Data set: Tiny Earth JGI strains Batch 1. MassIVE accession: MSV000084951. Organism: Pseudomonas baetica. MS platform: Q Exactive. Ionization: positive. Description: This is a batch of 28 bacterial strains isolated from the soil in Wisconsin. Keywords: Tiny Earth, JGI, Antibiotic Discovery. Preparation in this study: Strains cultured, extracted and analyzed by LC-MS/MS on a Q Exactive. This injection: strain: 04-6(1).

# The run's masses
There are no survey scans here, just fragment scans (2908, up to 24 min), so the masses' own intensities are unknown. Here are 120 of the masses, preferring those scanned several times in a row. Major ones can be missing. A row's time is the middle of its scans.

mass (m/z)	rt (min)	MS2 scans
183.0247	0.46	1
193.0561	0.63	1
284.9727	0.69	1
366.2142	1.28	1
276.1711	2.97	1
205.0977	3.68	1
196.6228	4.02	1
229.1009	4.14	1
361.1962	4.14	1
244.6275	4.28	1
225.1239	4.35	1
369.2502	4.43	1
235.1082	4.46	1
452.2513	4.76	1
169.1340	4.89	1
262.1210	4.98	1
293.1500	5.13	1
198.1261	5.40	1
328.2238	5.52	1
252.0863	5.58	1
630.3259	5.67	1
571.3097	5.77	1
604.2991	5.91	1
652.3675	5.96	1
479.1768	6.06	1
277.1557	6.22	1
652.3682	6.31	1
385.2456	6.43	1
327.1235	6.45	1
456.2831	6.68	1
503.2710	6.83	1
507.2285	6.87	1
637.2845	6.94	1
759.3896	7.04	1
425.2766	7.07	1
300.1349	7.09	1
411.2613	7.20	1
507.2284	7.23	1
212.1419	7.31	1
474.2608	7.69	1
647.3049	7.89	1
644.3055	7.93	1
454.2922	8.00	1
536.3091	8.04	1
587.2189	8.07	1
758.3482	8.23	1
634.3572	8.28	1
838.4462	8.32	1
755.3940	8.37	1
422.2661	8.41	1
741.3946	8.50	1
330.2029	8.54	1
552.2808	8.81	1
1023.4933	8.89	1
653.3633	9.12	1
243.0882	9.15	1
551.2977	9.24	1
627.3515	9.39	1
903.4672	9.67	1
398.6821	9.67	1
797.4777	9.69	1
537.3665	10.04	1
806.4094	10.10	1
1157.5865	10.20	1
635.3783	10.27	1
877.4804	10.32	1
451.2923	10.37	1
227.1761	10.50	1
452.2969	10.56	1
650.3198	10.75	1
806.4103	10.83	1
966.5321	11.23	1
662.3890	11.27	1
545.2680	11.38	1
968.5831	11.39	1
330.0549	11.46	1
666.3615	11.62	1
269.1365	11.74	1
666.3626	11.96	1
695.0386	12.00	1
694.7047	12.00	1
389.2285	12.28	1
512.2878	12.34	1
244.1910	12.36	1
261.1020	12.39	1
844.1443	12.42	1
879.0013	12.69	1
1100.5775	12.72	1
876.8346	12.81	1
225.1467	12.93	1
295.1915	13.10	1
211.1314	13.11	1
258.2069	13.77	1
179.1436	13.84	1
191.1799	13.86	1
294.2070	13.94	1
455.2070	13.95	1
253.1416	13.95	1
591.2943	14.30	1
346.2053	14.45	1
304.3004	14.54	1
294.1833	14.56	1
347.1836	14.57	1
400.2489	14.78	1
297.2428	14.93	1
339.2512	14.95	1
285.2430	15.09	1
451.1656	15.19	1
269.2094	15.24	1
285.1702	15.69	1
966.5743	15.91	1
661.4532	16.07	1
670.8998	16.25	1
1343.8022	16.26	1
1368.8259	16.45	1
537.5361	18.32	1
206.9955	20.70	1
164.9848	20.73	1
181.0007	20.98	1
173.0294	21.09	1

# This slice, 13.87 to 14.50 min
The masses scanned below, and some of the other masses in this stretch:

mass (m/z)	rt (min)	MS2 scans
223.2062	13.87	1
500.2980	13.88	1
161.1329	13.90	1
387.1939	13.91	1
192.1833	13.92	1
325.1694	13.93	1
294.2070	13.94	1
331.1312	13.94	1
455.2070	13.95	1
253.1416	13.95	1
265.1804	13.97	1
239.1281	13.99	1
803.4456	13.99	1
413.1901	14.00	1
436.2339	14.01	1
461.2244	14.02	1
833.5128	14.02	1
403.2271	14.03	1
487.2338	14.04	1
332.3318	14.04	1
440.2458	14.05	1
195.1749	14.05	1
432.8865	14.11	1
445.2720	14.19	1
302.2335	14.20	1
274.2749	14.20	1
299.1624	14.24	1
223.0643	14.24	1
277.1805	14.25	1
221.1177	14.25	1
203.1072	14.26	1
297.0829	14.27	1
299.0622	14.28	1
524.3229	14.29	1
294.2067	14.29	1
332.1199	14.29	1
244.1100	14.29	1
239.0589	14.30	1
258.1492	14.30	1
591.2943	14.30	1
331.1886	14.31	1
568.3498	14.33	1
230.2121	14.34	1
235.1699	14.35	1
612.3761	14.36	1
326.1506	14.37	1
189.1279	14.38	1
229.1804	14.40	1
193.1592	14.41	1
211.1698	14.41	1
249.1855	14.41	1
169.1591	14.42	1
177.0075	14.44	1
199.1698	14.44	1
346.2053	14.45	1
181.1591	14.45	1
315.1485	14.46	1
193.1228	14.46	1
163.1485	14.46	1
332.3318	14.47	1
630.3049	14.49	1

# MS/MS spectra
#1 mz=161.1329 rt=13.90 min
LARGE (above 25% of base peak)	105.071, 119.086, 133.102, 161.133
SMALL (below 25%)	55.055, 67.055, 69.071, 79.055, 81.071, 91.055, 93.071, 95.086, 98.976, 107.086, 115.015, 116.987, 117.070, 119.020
The ion is C12H17+.
Peaks:
67.055 C5H7+ (C7H10 lost)
69.071 C5H9+ (C7H8 lost)
79.055 C6H7+ (C6H10 lost)
81.071 C6H9+ (C6H8 lost)
91.055 C7H7+ (C5H10 lost)
93.071 C7H9+ (C5H8 lost)
95.086 C7H11+ (C5H6 lost)
105.071 C8H9+ (C4H8 lost)
119.086 C9H11+ (C3H6 lost)
133.102 C10H13+ (C2H4 lost)
161.133 precursor

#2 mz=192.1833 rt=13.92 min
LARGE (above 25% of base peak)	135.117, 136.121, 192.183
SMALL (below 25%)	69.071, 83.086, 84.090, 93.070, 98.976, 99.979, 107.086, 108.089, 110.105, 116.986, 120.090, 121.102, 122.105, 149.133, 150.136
Ion formula probably C14H23+. What was isolated is the M+1 isotope of that ion.

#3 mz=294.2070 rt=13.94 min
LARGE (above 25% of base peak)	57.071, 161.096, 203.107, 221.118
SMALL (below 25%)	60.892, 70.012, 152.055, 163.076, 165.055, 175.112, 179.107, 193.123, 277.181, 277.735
The ion is C17H28NO3+.
Peaks:
57.071 C4H9+
161.096 C11H13O+ (C6H15NO2 lost)
165.055 C9H9O3+ (C8H19N lost)
175.112 C12H15O+ (C5H13NO2 lost)
179.107 C11H15O2+ (C6H13NO lost)
221.118 C13H17O3+ (C4H11N lost)

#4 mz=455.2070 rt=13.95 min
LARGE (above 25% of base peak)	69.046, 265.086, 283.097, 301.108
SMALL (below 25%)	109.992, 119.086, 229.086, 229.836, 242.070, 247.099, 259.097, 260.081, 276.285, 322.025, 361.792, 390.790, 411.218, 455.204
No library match. Formula: undetermined. Losses from the precursor: CO2 to 411.218. By mass alone: 119.086 C9H11+.

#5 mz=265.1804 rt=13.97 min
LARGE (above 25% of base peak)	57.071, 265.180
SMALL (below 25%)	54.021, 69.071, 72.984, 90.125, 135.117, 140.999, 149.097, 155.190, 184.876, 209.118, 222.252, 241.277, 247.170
Ion C16H25O3+, likely [M+H]+ of C16H24O3; structure open.
Peaks:
57.071 C4H9+
69.071 C5H9+ (C11H16O3 lost)
135.117 C10H15+ (C6H10O3 lost)
149.097 C10H13O+ (C6H12O2 lost)
209.118 C12H17O3+ (C4H8 lost)
247.170 C16H23O2+ (H2O lost)
265.180 precursor

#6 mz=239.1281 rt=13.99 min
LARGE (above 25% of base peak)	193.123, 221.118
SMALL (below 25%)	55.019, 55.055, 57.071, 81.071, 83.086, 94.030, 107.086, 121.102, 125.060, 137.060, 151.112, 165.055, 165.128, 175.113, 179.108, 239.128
Ion C13H19O4+, likely [M+H]+ of C13H18O4; structure open.
Peaks:
57.071 C4H9+ (C9H10O4 lost)
83.086 C6H11+ (C7H8O4 lost)
137.060 C8H9O2+ (C5H10O2 lost)
151.112 C10H15O+ (C3H4O3 lost)
165.055 C9H9O3+ (C4H10O lost)
175.113 C12H15O+ (CH2O2 + H2O lost)
193.123 C12H17O2+ (CH2O2 lost)
221.118 C13H17O3+ (H2O lost)
239.128 precursor

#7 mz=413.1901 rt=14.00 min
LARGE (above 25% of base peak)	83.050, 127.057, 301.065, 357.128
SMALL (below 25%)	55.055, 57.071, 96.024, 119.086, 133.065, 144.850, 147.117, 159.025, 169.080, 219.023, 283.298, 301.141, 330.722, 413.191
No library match. Formula: undetermined. Losses from the precursor: C4H8 to 357.128. By mass alone: 83.050 C5H7O+.

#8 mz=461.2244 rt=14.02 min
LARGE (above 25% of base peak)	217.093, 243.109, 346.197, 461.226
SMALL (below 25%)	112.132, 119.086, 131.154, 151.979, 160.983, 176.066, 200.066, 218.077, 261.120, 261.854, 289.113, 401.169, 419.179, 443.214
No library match. Formula: undetermined. Losses from the precursor: C3H6 to 419.179. By mass alone: 119.086 C9H11+.

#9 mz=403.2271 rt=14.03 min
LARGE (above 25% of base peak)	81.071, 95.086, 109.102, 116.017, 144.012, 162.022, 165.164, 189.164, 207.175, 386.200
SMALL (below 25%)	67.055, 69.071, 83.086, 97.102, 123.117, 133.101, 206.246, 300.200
The ion is C19H35N2O5S+.
Peaks:
67.055 C5H7+
69.071 C5H9+
81.071 C6H9+
83.086 C6H11+
95.086 C7H11+
97.102 C7H13+
109.102 C8H13+
116.017 C4H6NOS+
123.117 C9H15+
133.101 C10H13+
144.012 C5H6NO2S+
162.022 C5H8NO3S+
165.164 C12H21+
189.164 C14H21+
207.175 C14H23O+ (C5H12N2O4S lost)
300.200 C16H30NO2S+ (C3H5NO3 lost)
386.200 C19H32NO5S+ (NH3 lost)

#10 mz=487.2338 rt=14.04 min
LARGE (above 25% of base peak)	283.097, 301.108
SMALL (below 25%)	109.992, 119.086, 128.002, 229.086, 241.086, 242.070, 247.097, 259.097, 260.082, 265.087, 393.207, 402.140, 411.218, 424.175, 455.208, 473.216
Ion formula probably C27H35O8+.
Peaks:
229.086 C14H13O3+
241.086 C15H13O3+
259.097 C15H15O4+
265.087 C17H13O3+
283.097 C17H15O4+
301.108 C17H17O5+ (C10H18O3 lost)
393.207 C25H29O4+ (C2H6O4 lost)
411.218 C25H31O5+ (C2H4O3 lost)
455.208 C26H31O7+ (CH4O lost)

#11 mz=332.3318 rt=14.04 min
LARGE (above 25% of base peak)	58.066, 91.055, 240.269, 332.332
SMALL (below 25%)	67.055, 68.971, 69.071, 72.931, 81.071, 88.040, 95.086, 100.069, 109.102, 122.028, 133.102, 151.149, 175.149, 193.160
[M]+ of C23H42N: Benzyl-dimethyl-tetradecylammonium, CCCCCCCCCCCCCC[N+](C)(C)Cc1ccccc1, or an isomer much like it.
Peaks:
58.066 C3H8N+
69.071 C5H9+
81.071 C6H9+
91.055 C7H7+
95.086 C7H11+
109.102 C8H13+
133.102 C10H13+ (C13H29N lost)
151.149 C11H19+ (C12H23N lost)
175.149 C13H19+ (C10H23N lost)
240.269 C16H34N+ (C7H8 lost)
332.332 precursor

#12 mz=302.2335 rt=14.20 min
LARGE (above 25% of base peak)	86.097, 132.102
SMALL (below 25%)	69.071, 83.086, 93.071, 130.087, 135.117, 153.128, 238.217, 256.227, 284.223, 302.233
Ion C16H32NO4+, likely [M+H]+ of C16H31NO4; structure open.
Peaks:
69.071 C5H9+
86.097 C5H12N+
132.102 C6H14NO2+ (C10H18O2 lost)
135.117 C10H15+
153.128 C10H17O+ (C6H15NO3 lost)
238.217 C15H28NO+ (CH2O2 + H2O lost)
256.227 C15H30NO2+ (CH2O2 lost)
284.223 C16H30NO3+ (H2O lost)
302.233 precursor

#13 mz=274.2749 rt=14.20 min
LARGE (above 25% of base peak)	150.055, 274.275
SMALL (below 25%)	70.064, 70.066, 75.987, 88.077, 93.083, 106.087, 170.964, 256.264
The ion is C16H36NO2+.

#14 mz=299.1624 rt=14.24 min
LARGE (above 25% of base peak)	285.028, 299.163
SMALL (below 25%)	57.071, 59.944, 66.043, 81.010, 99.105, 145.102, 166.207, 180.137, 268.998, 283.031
The ion is C17H24NaO3+. Another ion of the same compound would help confirm this.

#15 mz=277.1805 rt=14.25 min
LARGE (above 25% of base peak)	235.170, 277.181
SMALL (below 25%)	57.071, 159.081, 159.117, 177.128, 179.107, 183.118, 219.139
Tentatively (2,6-ditert-butyl-4-formylphenyl) acetate, CC(=O)Oc1c(C(C)(C)C)cc(C=O)cc1C(C)(C)C or a related isomer (C17H24O3, [M+H]+).
Chance of each structure for C17H24O3 [M+H]+:
(2,6-ditert-butyl-4-formylphenyl) acetate, CC(=O)Oc1c(C(C)(C)C)cc(C=O)cc1C(C)(C)C (0.35)
(2,4-ditert-butyl-6-formylphenyl) acetate, CC(=O)Oc1c(C=O)cc(C(C)(C)C)cc1C(C)(C)C (0.05)
(3,6-ditert-butyl-2-formylphenyl) acetate, CC(=O)Oc1c(C(C)(C)C)ccc(C(C)(C)C)c1C=O (0.03)
CC(=O)OC=C1C=C(C(C)(C)C)C(=O)C(C(C)(C)C)=C1 (0.03)
none of these (0.54)
Peaks:
57.071 C4H9+
179.107 C11H15O2+ (C6H10O lost)
235.170 C15H23O2+ (C2H2O lost)
277.181 precursor

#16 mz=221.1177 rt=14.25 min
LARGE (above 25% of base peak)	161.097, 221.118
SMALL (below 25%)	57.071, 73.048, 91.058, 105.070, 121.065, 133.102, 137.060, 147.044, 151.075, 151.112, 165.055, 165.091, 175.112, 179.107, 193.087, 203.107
The ion is C13H17O3+.
Peaks:
57.071 C4H9+ (C9H8O3 lost)
137.060 C8H9O2+ (C5H8O lost)
161.097 C11H13O+ (C2H4O2 lost)
165.055 C9H9O3+ (C4H8 lost)
175.112 C12H15O+ (CH2O2 lost)
179.107 C11H15O2+ (C2H2O lost)
203.107 C13H15O2+ (H2O lost)
221.118 precursor

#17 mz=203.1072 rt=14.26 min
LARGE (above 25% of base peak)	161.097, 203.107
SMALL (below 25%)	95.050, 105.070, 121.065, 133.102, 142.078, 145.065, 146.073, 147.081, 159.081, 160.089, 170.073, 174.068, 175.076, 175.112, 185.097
The ion is C13H15O2+.
Peaks:
121.065 C8H9O+ (C5H6O lost)
145.065 C10H9O+ (C3H6O lost)
161.097 C11H13O+ (C2H2O lost)
175.112 C12H15O+ (CO lost)
185.097 C13H13O+ (H2O lost)
203.107 precursor

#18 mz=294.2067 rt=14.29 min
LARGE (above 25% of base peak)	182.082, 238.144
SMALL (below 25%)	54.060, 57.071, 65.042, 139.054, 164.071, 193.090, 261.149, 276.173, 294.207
Ion C17H28NO3+, likely [M+H]+ of C17H27NO3; structure open.
Peaks:
57.071 C4H9+
164.071 C9H10NO2+ (C8H18O lost)
182.082 C9H12NO3+ (C8H16 lost)
238.144 C13H20NO3+ (C4H8 lost)
294.207 precursor

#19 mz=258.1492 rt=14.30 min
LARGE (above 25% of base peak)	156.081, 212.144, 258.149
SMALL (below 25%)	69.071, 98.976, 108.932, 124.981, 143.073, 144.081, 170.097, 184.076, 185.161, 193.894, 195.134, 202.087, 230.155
Ion C16H20NO2+, likely [M+H]+ of C16H19NO2; structure open.
Chance of each structure for C16H19NO2 [M+H]+:
4-methyl-2-(naphthalen-2-ylamino)pentanoic acid, CC(C)CC(Nc1ccc2ccccc2c1)C(=O)O (0.16)
none of these (0.84)
Peaks:
69.071 C5H9+ (C11H11NO2 lost)
143.073 C10H9N+•
144.081 C10H10N+ (C6H10O2 lost)
156.081 C11H10N+ (C5H10O2 lost)
170.097 C12H12N+ (C4H8O2 lost)
202.087 C12H12NO2+ (C4H8 lost)
212.144 C15H18N+ (CH2O2 lost)
258.149 precursor

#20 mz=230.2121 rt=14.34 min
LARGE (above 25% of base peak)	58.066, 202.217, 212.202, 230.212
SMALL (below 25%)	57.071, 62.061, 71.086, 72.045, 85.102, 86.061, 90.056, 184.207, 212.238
Ion C13H28NO2+, likely [M+H]+ of C13H27NO2; structure open.
Peaks:
57.071 C4H9+ (C9H19NO2 lost)
58.066 C3H8N+ (C10H20O2 lost)
62.061 C2H8NO+ (C11H20O lost)
71.086 C5H11+ (C8H17NO2 lost)
72.045 C3H6NO+ (C10H22O lost)
85.102 C6H13+ (C7H15NO2 lost)
184.207 C12H26N+ (CH2O2 lost)
202.217 C12H28NO+ (CO lost)
212.202 C13H26NO+ (H2O lost)
230.212 precursor

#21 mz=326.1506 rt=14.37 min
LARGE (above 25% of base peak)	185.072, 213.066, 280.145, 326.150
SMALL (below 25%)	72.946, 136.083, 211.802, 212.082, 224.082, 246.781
Ion C18H20N3O3+, likely [M+H]+ of C18H19N3O3; structure open.
Chance of each structure for C18H19N3O3 [M+H]+:
CCC(C)C(NC(=O)c1cc2c(cn1)[nH]c1ccccc12)C(=O)O (0.05)
CC(C)CC(NC(=O)c1nccc2c1[nH]c1ccccc12)C(=O)O (in silico) (0.04)
CC(C)CC(NC(=O)c1cc2c(cn1)[nH]c1ccccc12)C(=O)O (0.03)
none of these (0.88)
Peaks:
185.072 C11H9N2O+ (C7H11NO2 lost)
213.066 C12H9N2O2+ (C6H11NO lost)
280.145 C17H18N3O+ (CH2O2 lost)
326.150 precursor

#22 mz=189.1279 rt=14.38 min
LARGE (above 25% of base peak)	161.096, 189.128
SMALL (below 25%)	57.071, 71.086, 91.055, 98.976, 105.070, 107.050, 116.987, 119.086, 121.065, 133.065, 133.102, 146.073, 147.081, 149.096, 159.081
The ion is C13H17O+.
Peaks:
107.050 C7H7O+ (C6H10 lost)
121.065 C8H9O+ (C5H8 lost)
133.065 C9H9O+ (C4H8 lost)
133.102 C10H13+ (C3H4O lost)
147.081 C10H11O+ (C3H6 lost)
161.096 C11H13O+ (C2H4 lost)
189.128 precursor

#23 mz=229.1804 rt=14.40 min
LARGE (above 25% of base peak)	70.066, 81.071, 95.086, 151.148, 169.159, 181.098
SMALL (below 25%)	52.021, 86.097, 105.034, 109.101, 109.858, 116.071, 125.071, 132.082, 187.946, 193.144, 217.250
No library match. Formula: undetermined. Losses from the precursor: C2H4O2 to 169.159. By mass alone: 169.159 C11H21O+, 151.148 C11H19+, 109.101 C8H13+, 95.086 C7H11+, 81.071 C6H9+.

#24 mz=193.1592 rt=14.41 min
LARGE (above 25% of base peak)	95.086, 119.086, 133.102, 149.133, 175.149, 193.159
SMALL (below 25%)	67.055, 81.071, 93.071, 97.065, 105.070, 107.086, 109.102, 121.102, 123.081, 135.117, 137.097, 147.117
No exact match. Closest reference: 12-Hydroxy lauric acid, O=C(O)CCCCCCCCCCCO ([M+H-2H2O]+ 181.1587), shifted by +12.0000 (+C). 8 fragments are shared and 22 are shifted. That gives C13H21O+.
Peaks:
67.055 C5H7+ (C8H14O lost)
81.071 C6H9+ (C7H12O lost)
93.071 C7H9+ (C6H12O lost)
95.086 C7H11+ (C6H10O lost)
97.065 C6H9O+ (C7H12 lost)
105.070 C8H9+ (C5H12O lost)
107.086 C8H11+ (C5H10O lost)
109.102 C8H13+ (C5H8O lost)
119.086 C9H11+ (C4H10O lost)
121.102 C9H13+ (C4H8O lost)
123.081 C8H11O+ (C5H10 lost)
133.102 C10H13+ (C3H8O lost)
135.117 C10H15+ (C3H6O lost)
137.097 C9H13O+ (C4H8 lost)
147.117 C11H15+ (C2H6O lost)
149.133 C11H17+ (C2H4O lost)
175.149 C13H19+ (H2O lost)
193.159 precursor

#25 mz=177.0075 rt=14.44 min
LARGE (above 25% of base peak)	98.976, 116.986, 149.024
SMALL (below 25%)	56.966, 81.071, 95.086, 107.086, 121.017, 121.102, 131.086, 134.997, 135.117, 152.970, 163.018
Probably not a sample metabolite as such: calcium adduct ion, CaC4H9O5+.

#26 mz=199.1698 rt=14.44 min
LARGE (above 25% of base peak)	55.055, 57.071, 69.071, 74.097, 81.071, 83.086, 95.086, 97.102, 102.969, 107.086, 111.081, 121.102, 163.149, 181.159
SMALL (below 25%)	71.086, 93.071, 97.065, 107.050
The ion is C12H23O2+.
Peaks:
55.055 C4H7+ (C8H16O2 lost)
57.071 C4H9+ (C8H14O2 lost)
69.071 C5H9+ (C7H14O2 lost)
71.086 C5H11+ (C7H12O2 lost)
81.071 C6H9+ (C6H14O2 lost)
83.086 C6H11+ (C6H12O2 lost)
93.071 C7H9+
95.086 C7H11+ (C5H12O2 lost)
97.065 C6H9O+ (C6H14O lost)
97.102 C7H13+ (C5H10O2 lost)
107.086 C8H11+
111.081 C7H11O+ (C5H12O lost)
121.102 C9H13+
163.149 C12H19+ (2 H2O lost)
181.159 C12H21O+ (H2O lost)

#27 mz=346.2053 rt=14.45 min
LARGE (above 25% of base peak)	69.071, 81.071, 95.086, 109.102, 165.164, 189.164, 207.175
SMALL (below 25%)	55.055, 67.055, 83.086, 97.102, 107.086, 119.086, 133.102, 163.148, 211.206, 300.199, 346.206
The ion is C17H32NO4S+.
Peaks:
55.055 C4H7+
67.055 C5H7+
69.071 C5H9+
81.071 C6H9+
83.086 C6H11+
95.086 C7H11+
97.102 C7H13+
107.086 C8H11+
109.102 C8H13+
119.086 C9H11+
133.102 C10H13+
163.148 C12H19+ (C5H13NO4S lost)
165.164 C12H21+ (C5H11NO4S lost)
189.164 C14H21+
207.175 C14H23O+ (C3H9NO3S lost)
211.206 C14H27O+ (C3H5NO3S lost)
346.206 precursor

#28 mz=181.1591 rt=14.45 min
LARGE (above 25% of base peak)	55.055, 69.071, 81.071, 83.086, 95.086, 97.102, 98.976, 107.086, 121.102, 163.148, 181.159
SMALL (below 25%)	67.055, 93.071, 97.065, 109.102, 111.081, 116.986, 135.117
The ion is C12H21O+.
Peaks:
55.055 C4H7+ (C8H14O lost)
67.055 C5H7+ (C7H14O lost)
69.071 C5H9+ (C7H12O lost)
81.071 C6H9+ (C6H12O lost)
83.086 C6H11+ (C6H10O lost)
93.071 C7H9+ (C5H12O lost)
95.086 C7H11+ (C5H10O lost)
97.065 C6H9O+ (C6H12 lost)
97.102 C7H13+ (C5H8O lost)
107.086 C8H11+ (C4H10O lost)
109.102 C8H13+ (C4H8O lost)
111.081 C7H11O+ (C5H10 lost)
121.102 C9H13+ (C3H8O lost)
135.117 C10H15+ (C2H6O lost)
163.148 C12H19+ (H2O lost)
181.159 precursor

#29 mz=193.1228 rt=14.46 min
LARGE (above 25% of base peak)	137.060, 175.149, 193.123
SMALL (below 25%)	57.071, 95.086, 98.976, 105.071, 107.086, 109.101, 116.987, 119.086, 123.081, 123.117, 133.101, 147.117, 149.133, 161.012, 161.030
The ion is C12H17O2+. Possibly formed in the source.
Peaks:
57.071 C4H9+ (C8H8O2 lost)
95.086 C7H11+ (C5H6O2 lost)
105.071 C8H9+ (C4H8O2 lost)
107.086 C8H11+ (C4H6O2 lost)
109.101 C8H13+ (C4H4O2 lost)
119.086 C9H11+ (C3H6O2 lost)
123.081 C8H11O+ (C4H6O lost)
123.117 C9H15+ (C3H2O2 lost)
133.101 C10H13+ (C2H4O2 lost)
137.060 C8H9O2+ (C4H8 lost)
147.117 C11H15+ (CH2O2 lost)
149.133 C11H17+ (CO2 lost)
193.123 precursor

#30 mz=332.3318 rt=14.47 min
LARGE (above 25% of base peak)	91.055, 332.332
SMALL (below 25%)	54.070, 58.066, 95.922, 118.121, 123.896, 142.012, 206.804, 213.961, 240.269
[M]+ of C23H42N: Benzyl-dimethyl-tetradecylammonium, CCCCCCCCCCCCCC[N+](C)(C)Cc1ccccc1, or an isomer much like it. Class: Benzene and substituted derivatives.
Peaks:
58.066 C3H8N+
91.055 C7H7+
240.269 C16H34N+ (C7H8 lost)
332.332 precursor

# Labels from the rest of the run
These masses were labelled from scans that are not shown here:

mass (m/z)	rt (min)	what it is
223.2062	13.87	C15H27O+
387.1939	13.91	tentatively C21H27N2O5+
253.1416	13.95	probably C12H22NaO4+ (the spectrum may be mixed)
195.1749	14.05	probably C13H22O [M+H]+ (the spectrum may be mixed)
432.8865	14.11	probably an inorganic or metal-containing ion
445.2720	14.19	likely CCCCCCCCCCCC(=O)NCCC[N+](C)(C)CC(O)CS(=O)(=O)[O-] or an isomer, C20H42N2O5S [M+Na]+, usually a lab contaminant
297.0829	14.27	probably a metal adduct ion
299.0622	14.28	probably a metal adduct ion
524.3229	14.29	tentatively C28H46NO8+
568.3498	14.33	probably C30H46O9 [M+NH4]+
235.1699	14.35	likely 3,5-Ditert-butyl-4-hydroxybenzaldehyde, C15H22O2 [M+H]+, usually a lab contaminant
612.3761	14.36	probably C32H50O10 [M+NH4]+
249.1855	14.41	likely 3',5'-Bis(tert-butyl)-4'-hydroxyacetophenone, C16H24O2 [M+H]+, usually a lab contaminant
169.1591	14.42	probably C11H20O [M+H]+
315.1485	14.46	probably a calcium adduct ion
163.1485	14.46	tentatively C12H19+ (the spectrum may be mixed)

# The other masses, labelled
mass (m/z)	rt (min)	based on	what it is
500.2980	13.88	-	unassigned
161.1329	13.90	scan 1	C12H17+
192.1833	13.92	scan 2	perhaps an isotope peak of C14H23+
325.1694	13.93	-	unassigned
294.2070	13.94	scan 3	C17H28NO3+
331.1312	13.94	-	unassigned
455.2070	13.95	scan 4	unassigned
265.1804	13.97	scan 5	probably C16H24O3 [M+H]+
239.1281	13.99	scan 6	probably C13H18O4 [M+H]+
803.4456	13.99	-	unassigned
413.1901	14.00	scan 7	unassigned
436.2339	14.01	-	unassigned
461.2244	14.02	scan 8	unassigned
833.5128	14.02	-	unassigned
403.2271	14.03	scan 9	C19H35N2O5S+
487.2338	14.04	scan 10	tentatively C27H35O8+
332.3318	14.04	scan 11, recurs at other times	Benzyl-dimethyl-tetradecylammonium or an isomer, C23H42N [M]+, usually a lab contaminant (perhaps background, or a peak's tail)
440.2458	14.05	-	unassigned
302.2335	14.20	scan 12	probably C16H31NO4 [M+H]+
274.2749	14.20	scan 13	probably C16H36NO2+
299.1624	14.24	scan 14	probably C17H24NaO3+
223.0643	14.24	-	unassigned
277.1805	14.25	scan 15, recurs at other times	tentatively (2,6-ditert-butyl-4-formylphenyl) acetate or an isomer, C17H24O3 [M+H]+, usually a lab contaminant (perhaps background, or a peak's tail)
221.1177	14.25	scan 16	C13H17O3+
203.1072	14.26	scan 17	C13H15O2+
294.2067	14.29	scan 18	probably C17H27NO3 [M+H]+
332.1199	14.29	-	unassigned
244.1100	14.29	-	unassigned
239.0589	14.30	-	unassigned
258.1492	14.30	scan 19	probably C16H19NO2 [M+H]+
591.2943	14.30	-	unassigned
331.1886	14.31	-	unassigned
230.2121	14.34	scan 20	probably C13H27NO2 [M+H]+
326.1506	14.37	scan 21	probably C18H19N3O3 [M+H]+
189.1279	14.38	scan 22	C13H17O+
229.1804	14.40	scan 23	unassigned
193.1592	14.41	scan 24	C13H21O+
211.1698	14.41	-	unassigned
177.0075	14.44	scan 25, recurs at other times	probably a calcium adduct ion (perhaps background, or a peak's tail)
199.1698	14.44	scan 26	C12H23O2+
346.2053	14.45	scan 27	C17H32NO4S+
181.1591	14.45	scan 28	C12H21O+
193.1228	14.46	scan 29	C12H17O2+
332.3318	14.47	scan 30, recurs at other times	Benzyl-dimethyl-tetradecylammonium or an isomer, C23H42N [M]+, usually a lab contaminant (perhaps background, or a peak's tail)
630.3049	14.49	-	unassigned